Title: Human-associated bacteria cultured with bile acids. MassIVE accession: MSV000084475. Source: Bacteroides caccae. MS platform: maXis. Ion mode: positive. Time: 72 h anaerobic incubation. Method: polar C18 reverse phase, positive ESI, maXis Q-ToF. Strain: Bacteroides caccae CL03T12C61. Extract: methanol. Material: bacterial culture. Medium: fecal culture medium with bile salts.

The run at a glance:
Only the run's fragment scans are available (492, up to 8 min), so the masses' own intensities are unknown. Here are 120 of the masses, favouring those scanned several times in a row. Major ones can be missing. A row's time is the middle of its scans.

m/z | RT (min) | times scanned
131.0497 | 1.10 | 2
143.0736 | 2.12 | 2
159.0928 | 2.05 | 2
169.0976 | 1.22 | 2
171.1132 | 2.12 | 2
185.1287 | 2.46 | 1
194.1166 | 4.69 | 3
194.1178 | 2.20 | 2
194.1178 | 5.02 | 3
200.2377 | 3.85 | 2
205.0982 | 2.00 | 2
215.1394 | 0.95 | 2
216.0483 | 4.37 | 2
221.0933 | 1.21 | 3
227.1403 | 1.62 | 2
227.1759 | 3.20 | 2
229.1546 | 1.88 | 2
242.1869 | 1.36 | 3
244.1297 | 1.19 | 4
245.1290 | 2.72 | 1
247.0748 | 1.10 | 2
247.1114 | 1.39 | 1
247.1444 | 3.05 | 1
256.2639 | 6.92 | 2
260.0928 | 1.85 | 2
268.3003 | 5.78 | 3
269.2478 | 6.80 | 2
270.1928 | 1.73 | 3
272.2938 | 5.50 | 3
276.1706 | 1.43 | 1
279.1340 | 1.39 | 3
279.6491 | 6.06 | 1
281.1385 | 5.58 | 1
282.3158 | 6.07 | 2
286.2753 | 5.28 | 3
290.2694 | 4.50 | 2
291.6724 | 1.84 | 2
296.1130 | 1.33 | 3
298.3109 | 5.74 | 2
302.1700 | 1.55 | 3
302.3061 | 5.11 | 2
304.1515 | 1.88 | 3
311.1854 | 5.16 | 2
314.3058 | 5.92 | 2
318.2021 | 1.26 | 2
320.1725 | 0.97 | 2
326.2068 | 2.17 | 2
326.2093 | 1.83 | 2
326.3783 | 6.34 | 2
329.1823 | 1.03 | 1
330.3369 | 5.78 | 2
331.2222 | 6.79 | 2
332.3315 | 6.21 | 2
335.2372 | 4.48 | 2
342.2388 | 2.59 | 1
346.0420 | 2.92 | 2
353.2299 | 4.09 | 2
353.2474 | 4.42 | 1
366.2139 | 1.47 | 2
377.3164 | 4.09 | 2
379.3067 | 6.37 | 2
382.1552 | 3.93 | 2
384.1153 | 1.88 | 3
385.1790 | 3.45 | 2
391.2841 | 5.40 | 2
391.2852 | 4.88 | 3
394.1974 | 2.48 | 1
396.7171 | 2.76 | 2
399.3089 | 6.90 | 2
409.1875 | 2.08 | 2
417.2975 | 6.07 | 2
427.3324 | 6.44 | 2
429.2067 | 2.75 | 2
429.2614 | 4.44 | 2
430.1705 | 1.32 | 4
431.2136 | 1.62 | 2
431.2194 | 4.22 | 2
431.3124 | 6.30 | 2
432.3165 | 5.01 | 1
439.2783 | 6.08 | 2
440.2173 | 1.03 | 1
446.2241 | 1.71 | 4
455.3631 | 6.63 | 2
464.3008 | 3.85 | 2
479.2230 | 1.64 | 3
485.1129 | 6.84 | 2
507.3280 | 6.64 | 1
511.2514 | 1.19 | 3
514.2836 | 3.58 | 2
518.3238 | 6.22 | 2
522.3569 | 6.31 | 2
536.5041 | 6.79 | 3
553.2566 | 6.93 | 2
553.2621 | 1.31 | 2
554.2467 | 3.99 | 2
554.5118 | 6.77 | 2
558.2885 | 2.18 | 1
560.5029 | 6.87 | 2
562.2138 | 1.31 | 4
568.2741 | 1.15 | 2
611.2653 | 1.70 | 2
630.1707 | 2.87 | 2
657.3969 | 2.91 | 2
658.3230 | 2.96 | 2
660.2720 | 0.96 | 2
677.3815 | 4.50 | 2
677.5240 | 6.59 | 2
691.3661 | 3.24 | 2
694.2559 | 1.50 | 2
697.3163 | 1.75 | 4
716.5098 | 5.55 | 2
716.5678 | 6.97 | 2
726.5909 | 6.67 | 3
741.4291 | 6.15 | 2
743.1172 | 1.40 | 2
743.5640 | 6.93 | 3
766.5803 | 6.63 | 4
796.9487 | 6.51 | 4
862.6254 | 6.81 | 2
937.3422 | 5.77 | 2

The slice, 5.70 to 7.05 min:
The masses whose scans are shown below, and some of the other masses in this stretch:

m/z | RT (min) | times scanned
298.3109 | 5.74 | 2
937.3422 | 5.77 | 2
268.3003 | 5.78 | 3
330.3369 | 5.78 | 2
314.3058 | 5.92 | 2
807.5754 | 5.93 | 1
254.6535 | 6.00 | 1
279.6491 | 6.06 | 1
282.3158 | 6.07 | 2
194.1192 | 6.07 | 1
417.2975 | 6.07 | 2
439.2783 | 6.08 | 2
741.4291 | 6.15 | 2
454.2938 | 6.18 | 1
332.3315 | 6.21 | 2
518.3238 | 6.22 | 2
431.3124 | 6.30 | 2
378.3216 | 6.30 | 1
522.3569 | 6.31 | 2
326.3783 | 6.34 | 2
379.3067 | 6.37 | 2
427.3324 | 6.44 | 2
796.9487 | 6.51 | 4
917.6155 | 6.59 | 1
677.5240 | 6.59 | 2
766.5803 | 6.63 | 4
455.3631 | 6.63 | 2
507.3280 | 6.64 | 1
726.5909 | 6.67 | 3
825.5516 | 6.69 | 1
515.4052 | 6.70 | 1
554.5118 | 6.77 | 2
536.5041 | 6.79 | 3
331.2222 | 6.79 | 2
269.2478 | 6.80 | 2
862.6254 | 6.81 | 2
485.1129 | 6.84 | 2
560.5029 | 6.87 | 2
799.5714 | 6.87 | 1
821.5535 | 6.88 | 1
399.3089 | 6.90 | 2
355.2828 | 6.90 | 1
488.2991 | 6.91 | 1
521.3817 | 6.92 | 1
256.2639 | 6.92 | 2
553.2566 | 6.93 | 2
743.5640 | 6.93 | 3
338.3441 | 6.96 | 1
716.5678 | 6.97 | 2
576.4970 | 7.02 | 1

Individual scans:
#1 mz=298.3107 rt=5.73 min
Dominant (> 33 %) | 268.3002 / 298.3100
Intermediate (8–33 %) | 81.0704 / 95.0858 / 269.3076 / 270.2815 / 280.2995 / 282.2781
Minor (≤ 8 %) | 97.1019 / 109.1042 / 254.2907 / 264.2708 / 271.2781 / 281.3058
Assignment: C19H40NO+; most likely C19H39NO as [M+H]+. No structure assigned.
Peak formulas, by exact mass:
81.0704 = C6H9+
95.0858 = C7H11+
97.1019 = C7H13+
268.3002 = C18H38N+ loss of CH2O
280.2995 = C19H38N+ loss of H2O
282.2781 = C18H36NO+ loss of CH4
298.3100 = precursor

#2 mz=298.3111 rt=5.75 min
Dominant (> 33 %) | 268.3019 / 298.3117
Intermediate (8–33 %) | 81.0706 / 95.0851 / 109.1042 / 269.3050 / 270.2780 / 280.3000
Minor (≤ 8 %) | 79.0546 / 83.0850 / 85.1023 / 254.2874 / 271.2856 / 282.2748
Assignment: Composition C19H40NO+; not identified further.
Peak formulas, by exact mass:
79.0546 = C6H7+
81.0706 = C6H9+
83.0850 = C6H11+
85.1023 = C6H13+
95.0851 = C7H11+
268.3019 = C18H38N+ loss of CH2O
280.3000 = C19H38N+ loss of H2O
298.3117 = precursor

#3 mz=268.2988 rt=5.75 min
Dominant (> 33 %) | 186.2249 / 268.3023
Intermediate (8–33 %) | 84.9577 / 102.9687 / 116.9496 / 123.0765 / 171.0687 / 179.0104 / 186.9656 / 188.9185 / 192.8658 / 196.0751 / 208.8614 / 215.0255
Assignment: Ion formula probably C18H38N+. A better scan would help confirm this. Much of the strong signal is not assigned to this ion.

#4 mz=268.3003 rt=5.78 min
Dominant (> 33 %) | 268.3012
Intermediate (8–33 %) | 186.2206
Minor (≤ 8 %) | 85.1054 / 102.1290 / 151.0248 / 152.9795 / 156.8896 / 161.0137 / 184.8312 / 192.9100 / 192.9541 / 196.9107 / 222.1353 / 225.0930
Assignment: Ion formula probably C18H38N+. A better scan would help confirm this.

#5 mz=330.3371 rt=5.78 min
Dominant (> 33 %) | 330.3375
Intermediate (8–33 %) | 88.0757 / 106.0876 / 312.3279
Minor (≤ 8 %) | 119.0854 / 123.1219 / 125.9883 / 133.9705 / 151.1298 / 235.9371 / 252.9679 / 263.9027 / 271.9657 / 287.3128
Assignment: Composition C20H44NO2+; not identified further.

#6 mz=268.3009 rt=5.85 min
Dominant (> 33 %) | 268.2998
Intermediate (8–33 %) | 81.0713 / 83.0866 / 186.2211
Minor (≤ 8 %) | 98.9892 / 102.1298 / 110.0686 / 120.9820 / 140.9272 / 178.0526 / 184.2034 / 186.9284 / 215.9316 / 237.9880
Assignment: Ion formula probably C18H38N+.

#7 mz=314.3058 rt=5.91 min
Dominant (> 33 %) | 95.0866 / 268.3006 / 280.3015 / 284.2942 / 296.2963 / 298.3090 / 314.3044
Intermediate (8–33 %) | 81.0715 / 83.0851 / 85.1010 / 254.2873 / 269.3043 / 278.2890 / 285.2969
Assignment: C19H40NO2+; most likely C19H39NO2 as [M+H]+. No structure assigned.
Peak formulas, by exact mass:
83.0851 = C6H11+
85.1010 = C6H13+
95.0866 = C7H11+
268.3006 = C18H38N+ loss of CH2O2
284.2942 = C18H38NO+ loss of CH2O
296.2963 = C19H38NO+ loss of H2O
314.3044 = precursor

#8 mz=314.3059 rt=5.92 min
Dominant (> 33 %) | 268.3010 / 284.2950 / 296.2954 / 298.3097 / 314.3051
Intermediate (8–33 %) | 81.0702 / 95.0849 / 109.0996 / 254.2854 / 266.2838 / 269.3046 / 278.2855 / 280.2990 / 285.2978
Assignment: Composition C19H40NO2+; not identified further.
Peak formulas, by exact mass:
81.0702 = C6H9+
95.0849 = C7H11+
254.2854 = C17H36N+ loss of C2H4O2
266.2838 = C18H36N+ loss of CH4O2
268.3010 = C18H38N+ loss of CH2O2
278.2855 = C19H36N+ loss of 2 H2O
284.2950 = C18H38NO+ loss of CH2O
296.2954 = C19H38NO+ loss of H2O
314.3051 = precursor
Candidates for C19H39NO2 [M+H]+, with the chance of each:
2-amino-1-hydroxynonadecan-3-one, CCCCCCCCCCCCCCCCC(=O)C(N)CO: 20%
something else: 80%

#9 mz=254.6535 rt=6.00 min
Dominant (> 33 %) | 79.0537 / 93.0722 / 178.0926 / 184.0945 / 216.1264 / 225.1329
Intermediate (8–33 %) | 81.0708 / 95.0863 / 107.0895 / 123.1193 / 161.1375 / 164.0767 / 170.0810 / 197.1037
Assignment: No formula scored well. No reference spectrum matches.

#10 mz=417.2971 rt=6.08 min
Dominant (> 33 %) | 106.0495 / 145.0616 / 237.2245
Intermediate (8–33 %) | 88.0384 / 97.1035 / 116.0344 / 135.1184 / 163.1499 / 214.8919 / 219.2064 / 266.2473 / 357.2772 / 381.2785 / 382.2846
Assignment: C21H41N2O6+; most likely C21H40N2O6 as [M+H]+. No structure assigned. A better scan would help confirm this.
Peak formulas, by exact mass:
106.0495 = C3H8NO3+
116.0344 = C4H6NO3+
145.0616 = C5H9N2O3+
219.2064 = C11H27N2O2+
266.2473 = C17H32NO+
357.2772 = C19H37N2O4+ loss of C2H4O2
382.2846 = C21H38N2O4+•

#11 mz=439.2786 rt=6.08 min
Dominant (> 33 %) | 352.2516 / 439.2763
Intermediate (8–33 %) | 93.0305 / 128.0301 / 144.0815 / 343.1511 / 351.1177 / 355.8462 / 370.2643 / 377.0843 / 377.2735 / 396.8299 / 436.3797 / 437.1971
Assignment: Comes out with scan 10, and together they fit one molecule, C21H40N2O6, as [M+H]+ there and [M+Na]+ here. The ion is then C21H40N2NaO6+.

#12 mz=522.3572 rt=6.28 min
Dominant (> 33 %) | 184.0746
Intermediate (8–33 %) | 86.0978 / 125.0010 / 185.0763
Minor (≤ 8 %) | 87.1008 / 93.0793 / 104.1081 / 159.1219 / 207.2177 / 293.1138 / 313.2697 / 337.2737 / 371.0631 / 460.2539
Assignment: lysophosphatidylcholine; LPC 18:1; C26H52NO7P; [M+H]+.
Peak formulas, by exact mass:
104.1081 = C5H14NO+
125.0010 = C2H6O4P+
184.0746 = C5H15NO4P+
293.1138 = C12H22O6P+
337.2737 = C21H37O3+

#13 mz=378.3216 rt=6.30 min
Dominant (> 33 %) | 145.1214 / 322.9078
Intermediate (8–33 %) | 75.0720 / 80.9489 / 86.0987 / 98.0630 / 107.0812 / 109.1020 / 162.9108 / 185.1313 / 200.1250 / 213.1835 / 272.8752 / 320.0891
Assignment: Ion formula probably C20H44NO5+. A better scan would help confirm this. Much of the strong signal is not assigned to this ion.

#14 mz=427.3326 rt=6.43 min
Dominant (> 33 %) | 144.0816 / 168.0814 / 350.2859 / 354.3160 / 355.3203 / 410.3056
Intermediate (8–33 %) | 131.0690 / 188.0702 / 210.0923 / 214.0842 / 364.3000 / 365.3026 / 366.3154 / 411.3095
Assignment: Composition C27H43N2O2+; not identified further.
Peak formulas, by exact mass:
144.0816 = C10H10N+
168.0814 = C12H10N+
188.0702 = C11H10NO2+
210.0923 = C14H12NO+
350.2859 = C25H36N+ loss of C2H7NO2
354.3160 = C25H40N+ loss of C2H3NO2
364.3000 = C26H38N+ loss of CH5NO2
366.3154 = C26H40N+ loss of CH3NO2
410.3056 = C27H40NO2+ loss of NH3

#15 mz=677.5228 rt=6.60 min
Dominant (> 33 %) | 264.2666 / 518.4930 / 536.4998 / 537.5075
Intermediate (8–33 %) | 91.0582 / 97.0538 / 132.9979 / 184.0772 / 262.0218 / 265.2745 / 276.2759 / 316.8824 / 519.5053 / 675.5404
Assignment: Composition C36H74N2O7P+; not identified further.
Peak formulas, by exact mass:
184.0772 = C12H10NO+
518.4930 = C34H64NO2+

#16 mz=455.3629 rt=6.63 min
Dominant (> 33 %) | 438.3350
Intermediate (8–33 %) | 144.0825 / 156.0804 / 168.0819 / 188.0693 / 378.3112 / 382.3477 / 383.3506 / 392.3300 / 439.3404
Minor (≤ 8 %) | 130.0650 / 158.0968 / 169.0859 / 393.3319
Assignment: C29H47N2O2+; most likely C29H46N2O2 as [M+H]+. No structure assigned.
Peak formulas, by exact mass:
130.0650 = C9H8N+
156.0804 = C11H10N+
158.0968 = C11H12N+
168.0819 = C12H10N+
382.3477 = C27H44N+ loss of C2H3NO2
392.3300 = C28H42N+ loss of CH5NO2
438.3350 = C29H44NO2+ loss of NH3
Candidates for C29H46N2O2 [M+H]+, with the chance of each:
CCCCCCCCCCCCCCCCCC1NC(C(=O)O)Cc2c1[nH]c1ccccc21 (in silico): 20%
something else: 80%

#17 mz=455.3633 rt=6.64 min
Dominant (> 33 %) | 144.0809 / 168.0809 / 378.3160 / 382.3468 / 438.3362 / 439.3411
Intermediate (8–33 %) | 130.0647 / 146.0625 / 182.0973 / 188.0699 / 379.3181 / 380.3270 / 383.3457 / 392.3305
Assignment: C29H47N2O2+; most likely C29H46N2O2 as [M+H]+. No structure assigned.
Peak formulas, by exact mass:
130.0647 = C9H8N+
144.0809 = C10H10N+
168.0809 = C12H10N+
182.0973 = C13H12N+
188.0699 = C11H10NO2+
378.3160 = C27H40N+ loss of C2H7NO2
382.3468 = C27H44N+ loss of C2H3NO2
392.3305 = C28H42N+ loss of CH5NO2
438.3362 = C29H44NO2+ loss of NH3
Candidates for C29H46N2O2 [M+H]+, with the chance of each:
CCCCCCCCCCCCCCCCCC1NC(C(=O)O)Cc2c1[nH]c1ccccc21 (in silico): 20%
something else: 80%

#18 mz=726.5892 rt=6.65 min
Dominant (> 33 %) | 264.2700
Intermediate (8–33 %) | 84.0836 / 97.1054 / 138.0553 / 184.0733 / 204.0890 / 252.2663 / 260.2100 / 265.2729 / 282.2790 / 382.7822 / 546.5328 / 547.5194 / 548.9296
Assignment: [M+H]+ of HexCer 18:1;O2/18:1, C42H79NO8 (rule-based lipid annotation).
Peak formulas, by exact mass:
138.0553 = C7H8NO2+
264.2700 = C18H34N+
282.2790 = C18H36NO+

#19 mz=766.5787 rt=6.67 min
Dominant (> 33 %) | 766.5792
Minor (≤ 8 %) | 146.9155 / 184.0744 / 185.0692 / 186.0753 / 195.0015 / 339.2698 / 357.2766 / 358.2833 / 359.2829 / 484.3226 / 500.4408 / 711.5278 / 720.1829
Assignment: Lipid: PC O-36:5 (C44H80NO7P, [M+H]+).
Peak formulas, by exact mass:
184.0744 = C5H15NO4P+
185.0692 = C8H11NO4+•
339.2698 = C24H35O+
484.3226 = C26H47NO5P+
766.5792 = precursor

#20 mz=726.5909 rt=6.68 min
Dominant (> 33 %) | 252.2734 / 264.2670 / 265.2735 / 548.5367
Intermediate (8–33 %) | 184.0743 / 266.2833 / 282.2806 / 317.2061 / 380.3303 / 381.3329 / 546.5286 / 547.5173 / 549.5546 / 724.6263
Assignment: The fragments point to hexosylceramide: HexCer 18:1;O2/18:1, C42H79NO8, [M+H]+. Double-bond positions are not determined.
Peak formulas, by exact mass:
266.2833 = C18H36N+
282.2806 = C18H36NO+
380.3303 = C27H42N+
546.5286 = C36H68NO2+

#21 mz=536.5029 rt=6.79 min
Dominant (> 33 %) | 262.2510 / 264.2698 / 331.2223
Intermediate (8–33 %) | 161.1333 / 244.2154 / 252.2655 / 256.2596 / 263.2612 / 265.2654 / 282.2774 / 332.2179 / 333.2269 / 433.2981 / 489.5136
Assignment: Lipid: Cer 18:1;O2/16:1 (C34H65NO3, [M+H]+).
Peak formulas, by exact mass:
161.1333 = C12H17+
264.2698 = C18H34N+

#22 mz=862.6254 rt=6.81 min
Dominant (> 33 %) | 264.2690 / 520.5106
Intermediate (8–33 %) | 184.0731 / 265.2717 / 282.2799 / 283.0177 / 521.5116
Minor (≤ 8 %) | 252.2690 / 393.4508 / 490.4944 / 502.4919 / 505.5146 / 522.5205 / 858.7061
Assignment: Tentative: Hex2Cer 18:1;O2/16:0 (C46H87NO13, [M+H]+).
Peak formulas, by exact mass:
252.2690 = C17H34N+
264.2690 = C18H34N+
282.2799 = C18H36NO+
520.5106 = C34H66NO2+

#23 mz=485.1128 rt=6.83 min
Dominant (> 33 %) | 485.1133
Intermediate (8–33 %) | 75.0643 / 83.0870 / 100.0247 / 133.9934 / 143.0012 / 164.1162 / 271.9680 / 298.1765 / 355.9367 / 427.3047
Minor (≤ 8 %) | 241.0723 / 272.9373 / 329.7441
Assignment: Composition C23H21F3N2NaO3S+; not identified further. Another ion of the same compound would help confirm this.
Peak formulas, by exact mass:
241.0723 = C9H15F2O3S+
485.1133 = precursor

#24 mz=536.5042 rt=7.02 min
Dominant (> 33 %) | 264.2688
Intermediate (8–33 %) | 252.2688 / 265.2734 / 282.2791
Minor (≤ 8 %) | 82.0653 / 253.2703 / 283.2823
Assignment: Lipid: Cer 18:1;O2/16:1 (C34H65NO3, [M+H]+).
Peak formulas, by exact mass:
252.2688 = C17H34N+
264.2688 = C18H34N+
282.2791 = C18H36NO+

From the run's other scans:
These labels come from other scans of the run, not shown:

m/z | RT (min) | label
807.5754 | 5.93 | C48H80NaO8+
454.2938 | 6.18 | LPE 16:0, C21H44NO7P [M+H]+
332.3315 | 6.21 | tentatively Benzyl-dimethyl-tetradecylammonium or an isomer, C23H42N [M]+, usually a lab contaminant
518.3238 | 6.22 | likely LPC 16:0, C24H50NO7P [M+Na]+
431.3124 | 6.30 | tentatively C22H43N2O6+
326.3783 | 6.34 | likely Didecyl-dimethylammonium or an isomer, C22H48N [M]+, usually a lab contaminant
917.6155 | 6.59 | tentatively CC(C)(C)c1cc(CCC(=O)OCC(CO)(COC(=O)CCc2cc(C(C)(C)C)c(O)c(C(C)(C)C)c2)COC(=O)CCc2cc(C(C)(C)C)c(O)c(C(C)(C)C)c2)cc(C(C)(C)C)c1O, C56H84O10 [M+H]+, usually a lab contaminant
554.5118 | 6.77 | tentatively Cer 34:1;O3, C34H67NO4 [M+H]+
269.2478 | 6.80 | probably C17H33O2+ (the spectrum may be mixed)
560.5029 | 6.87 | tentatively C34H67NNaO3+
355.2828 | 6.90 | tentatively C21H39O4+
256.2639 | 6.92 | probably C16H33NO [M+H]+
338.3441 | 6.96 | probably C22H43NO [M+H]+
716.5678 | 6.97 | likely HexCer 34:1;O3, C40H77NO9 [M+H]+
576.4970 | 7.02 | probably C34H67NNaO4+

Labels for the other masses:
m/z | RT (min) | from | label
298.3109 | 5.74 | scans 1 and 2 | probably C19H39NO [M+H]+
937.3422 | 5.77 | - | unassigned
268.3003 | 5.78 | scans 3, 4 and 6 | tentatively C18H38N+ (the spectrum may be mixed)
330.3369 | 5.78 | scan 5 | probably C20H44NO2+
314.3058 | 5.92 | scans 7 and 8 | probably C19H39NO2 [M+H]+
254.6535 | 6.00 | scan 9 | unassigned
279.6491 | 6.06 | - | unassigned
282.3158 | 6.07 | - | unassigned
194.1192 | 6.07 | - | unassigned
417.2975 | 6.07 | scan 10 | probably C21H40N2O6 [M+H]+
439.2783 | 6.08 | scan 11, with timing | probably [M+Na]+ of the molecule that gives 417.2975 (C21H40N2O6)
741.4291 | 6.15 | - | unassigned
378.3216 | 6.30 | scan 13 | tentatively C20H44NO5+ (the spectrum may be mixed)
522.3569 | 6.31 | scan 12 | LPC 18:1, C26H52NO7P [M+H]+
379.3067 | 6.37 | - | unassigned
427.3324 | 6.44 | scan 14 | C27H43N2O2+
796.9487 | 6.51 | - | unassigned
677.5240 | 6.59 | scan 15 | C36H74N2O7P+
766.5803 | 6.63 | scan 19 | PC O-36:5, C44H80NO7P [M+H]+
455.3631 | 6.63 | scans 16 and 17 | probably C29H46N2O2 [M+H]+
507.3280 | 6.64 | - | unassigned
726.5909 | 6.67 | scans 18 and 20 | HexCer 18:1;O2/18:1, C42H79NO8 [M+H]+
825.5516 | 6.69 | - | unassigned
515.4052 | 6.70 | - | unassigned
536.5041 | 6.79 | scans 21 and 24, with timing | Cer 18:1;O2/16:1, C34H65NO3 [M+H]+, though it may just be [M+H-H2O]+ of the molecule that gives 554.5118 (tentatively Cer 34:1;O3)
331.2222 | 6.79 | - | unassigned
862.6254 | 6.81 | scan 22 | tentatively Hex2Cer 18:1;O2/16:0 or an isomer, C46H87NO13 [M+H]+
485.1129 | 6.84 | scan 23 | probably C23H21F3N2NaO3S+
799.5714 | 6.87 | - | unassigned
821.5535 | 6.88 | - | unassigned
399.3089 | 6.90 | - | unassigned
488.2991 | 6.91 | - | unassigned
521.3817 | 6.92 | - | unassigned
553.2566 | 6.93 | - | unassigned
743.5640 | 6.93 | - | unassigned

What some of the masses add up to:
- At 6.07 min, 2 masses probably come from one molecule, C21H40N2O6: 417.2975 [M+H]+ and 439.2783 [M+Na]+.